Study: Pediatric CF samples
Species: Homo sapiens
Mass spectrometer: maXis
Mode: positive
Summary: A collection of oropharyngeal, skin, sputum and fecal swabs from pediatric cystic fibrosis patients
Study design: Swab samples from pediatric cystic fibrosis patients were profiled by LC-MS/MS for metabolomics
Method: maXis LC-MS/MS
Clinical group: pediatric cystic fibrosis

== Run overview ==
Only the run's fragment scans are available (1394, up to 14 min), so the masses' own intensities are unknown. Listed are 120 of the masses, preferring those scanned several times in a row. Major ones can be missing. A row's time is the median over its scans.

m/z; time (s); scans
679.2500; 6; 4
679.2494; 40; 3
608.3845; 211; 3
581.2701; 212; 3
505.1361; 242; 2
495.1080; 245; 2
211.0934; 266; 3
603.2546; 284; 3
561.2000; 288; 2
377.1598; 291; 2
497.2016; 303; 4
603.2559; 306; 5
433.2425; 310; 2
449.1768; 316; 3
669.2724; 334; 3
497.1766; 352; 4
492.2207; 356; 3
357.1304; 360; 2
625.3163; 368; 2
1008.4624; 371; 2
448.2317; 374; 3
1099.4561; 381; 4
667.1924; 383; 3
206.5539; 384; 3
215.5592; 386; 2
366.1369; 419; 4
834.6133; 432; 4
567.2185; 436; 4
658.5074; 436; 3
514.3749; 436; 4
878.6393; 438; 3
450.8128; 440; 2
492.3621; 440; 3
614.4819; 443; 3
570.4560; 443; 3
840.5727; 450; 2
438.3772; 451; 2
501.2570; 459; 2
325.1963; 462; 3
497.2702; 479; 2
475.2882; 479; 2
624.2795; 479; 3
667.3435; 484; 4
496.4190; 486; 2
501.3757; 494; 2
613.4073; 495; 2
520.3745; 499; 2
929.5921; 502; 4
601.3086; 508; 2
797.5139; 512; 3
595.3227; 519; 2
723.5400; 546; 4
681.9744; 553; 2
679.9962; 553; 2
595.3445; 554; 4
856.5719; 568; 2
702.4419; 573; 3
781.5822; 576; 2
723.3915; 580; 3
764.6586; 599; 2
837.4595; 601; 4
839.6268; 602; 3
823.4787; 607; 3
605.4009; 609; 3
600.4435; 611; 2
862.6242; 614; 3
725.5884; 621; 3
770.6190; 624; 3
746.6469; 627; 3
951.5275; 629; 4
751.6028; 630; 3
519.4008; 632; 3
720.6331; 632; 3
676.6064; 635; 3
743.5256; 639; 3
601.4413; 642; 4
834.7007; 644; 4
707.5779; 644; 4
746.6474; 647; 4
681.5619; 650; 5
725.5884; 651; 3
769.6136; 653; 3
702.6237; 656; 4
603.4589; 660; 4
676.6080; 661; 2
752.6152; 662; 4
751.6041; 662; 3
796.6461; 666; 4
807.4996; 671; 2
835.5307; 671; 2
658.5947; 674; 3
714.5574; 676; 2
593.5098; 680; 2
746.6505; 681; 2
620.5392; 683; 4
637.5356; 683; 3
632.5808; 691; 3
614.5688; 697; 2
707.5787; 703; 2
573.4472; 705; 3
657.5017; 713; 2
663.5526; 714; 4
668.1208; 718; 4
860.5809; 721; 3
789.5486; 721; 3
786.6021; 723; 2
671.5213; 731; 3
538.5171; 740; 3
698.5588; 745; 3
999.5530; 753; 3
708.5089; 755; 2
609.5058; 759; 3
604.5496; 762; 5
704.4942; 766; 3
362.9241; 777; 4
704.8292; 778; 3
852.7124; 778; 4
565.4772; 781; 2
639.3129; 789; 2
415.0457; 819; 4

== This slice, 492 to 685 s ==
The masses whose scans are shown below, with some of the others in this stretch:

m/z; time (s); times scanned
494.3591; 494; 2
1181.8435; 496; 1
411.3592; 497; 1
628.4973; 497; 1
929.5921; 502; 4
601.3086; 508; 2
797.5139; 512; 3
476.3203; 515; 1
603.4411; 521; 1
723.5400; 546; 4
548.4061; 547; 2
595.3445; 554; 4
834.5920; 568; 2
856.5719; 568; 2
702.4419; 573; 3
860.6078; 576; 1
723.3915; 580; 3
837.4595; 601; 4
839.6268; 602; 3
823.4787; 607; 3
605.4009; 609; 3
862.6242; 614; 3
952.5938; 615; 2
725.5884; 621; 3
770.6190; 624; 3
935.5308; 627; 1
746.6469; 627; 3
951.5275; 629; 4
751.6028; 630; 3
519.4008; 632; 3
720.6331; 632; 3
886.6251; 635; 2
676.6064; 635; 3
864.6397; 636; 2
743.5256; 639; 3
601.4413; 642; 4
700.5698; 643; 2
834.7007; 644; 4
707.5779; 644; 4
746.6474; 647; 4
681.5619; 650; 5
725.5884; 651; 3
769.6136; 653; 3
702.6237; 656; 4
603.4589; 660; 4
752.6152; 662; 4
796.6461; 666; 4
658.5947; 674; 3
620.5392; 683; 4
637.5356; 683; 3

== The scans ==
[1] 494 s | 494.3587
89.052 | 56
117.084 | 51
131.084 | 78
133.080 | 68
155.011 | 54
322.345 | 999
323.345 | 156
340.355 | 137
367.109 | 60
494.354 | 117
Probably LPE O-20:1, C25H52NO6P, as [M+H]+. (p = 0.75).
Peak formulas, by exact mass:
155.011: C3H8O5P+
322.345: C22H44N+
340.355: C22H46NO+
494.354: C25H53NO6P+ precursor

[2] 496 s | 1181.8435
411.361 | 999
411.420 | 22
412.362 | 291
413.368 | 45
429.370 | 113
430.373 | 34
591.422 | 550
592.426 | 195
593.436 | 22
Composition C70H117O14+; not identified further. (p = 0.92).
Peak formulas, by exact mass:
411.361: C29H47O+
429.370: C29H49O2+

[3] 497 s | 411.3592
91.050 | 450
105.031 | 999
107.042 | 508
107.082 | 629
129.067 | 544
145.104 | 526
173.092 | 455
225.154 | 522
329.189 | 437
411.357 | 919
Ion formula probably C27H48NaO+.

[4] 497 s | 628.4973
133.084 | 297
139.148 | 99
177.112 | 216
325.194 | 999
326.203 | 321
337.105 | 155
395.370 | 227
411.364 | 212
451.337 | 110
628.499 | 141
Ion formula probably C32H70NO10+. This scan alone may not settle the call.

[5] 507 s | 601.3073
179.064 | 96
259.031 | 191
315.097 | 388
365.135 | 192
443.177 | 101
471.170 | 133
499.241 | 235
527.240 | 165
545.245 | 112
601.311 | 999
Ion C28H51NaO10P+, likely [M+Na]+ of C28H51O10P; structure open. (p = 0.79).
Peak formulas, by exact mass:
365.135: C15H26O8P+
443.177: C19H33NaO8P+
499.241: C23H41NaO8P+
545.245: C24H43NaO10P+
601.311: C28H51NaO10P+ precursor

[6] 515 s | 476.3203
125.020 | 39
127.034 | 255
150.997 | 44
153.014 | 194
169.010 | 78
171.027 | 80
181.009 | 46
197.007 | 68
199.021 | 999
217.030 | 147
Ion formula probably C24H46NO8+. This ion alone may not settle the call. Some main peaks are unassigned, so the spectrum may be mixed.

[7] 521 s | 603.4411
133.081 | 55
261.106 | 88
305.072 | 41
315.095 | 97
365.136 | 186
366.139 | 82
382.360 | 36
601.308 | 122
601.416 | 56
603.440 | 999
Ion formula probably C31H64NaO9+. This ion alone may not settle the call.

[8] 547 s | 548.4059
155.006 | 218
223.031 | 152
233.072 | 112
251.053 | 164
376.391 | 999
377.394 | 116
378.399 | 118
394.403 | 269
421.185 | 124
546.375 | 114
Ion formula probably C29H59NO6P+. This scan alone may not settle the call.

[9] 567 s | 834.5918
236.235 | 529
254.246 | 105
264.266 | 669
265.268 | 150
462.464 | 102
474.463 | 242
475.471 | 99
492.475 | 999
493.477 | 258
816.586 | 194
Composition C44H84NO13+; not identified further. This scan alone may not settle the call.

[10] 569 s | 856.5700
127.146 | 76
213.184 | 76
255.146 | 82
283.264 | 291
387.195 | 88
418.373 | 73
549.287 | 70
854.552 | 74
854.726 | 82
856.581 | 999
Ion formula probably C44H83NNaO13+. This ion alone may not settle the call.

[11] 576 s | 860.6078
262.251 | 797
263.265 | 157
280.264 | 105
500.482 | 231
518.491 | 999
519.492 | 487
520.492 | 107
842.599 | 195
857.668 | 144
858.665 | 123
Lipid Hex2Cer 34:2;O2 (C46H85NO13, [M+H]+); chains and positions are not fixed. (p = 0.91).
Peak formulas, by exact mass:
262.251: C18H32N+
500.482: C34H62NO+
518.491: C34H64NO2+
842.599: C46H84NO12+

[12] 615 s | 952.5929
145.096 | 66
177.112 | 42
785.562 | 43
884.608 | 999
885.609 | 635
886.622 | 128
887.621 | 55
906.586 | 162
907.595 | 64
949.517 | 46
Precursor loses CH2O2 to 906.586. By mass alone: 145.096 C6H13N2O2+.

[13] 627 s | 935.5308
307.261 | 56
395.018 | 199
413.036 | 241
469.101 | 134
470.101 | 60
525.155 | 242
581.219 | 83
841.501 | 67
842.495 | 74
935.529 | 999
Not annotated.

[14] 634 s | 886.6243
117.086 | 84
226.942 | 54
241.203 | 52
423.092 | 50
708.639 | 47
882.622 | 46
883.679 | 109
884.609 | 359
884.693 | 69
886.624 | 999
Ion formula probably C46H89NNaO13+. This ion alone may not settle the call.

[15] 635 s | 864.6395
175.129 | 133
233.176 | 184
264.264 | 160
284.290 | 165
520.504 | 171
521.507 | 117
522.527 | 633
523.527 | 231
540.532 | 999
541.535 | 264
Composition C46H90NO13+; not identified further. This scan alone may not settle the call.

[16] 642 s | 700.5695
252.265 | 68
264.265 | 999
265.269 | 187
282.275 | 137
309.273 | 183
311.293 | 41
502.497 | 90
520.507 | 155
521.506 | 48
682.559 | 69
Composition C40H78NO8+; not identified further. This scan alone may not settle the call. Some main peaks are unassigned, so the spectrum may be mixed.

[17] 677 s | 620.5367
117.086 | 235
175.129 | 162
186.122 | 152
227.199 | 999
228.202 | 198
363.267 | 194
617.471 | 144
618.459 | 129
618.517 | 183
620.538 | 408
Formula candidates: C42H70NO2+, score 0.08.

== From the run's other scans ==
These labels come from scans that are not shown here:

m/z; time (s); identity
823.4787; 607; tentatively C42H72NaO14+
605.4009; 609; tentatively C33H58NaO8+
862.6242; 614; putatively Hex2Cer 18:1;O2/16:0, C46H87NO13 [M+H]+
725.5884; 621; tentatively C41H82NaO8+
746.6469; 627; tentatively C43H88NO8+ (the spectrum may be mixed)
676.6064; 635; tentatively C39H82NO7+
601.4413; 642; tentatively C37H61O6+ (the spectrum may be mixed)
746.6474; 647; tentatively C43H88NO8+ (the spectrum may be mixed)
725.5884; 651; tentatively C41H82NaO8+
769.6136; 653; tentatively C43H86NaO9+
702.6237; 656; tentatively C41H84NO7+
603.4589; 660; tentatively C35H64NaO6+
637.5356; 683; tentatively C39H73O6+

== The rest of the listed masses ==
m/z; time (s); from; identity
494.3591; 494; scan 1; likely LPE O-20:1, C25H52NO6P [M+H]+
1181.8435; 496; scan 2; C70H117O14+
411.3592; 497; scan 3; tentatively C27H48NaO+
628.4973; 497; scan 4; tentatively C32H70NO10+
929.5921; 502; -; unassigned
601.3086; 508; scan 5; probably C28H51O10P [M+Na]+
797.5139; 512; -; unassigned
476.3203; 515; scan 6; tentatively C24H46NO8+ (the spectrum may be mixed)
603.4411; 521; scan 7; tentatively C31H64NaO9+
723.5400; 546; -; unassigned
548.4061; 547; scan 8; tentatively C29H59NO6P+
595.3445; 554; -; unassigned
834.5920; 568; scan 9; probably C44H84NO13+
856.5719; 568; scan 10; tentatively C44H83NNaO13+
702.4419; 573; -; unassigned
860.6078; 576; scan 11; Hex2Cer 34:2;O2, C46H85NO13 [M+H]+
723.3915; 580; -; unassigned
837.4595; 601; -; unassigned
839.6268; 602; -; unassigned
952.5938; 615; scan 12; unassigned
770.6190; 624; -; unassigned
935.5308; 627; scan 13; unassigned
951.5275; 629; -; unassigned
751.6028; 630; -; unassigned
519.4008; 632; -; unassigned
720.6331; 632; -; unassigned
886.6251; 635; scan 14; tentatively C46H89NNaO13+
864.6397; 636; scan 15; probably C46H90NO13+
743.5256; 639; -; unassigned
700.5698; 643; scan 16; probably C40H78NO8+ (the spectrum may be mixed)
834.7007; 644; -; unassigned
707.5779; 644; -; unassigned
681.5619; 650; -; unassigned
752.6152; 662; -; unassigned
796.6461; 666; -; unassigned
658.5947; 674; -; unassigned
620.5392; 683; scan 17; unassigned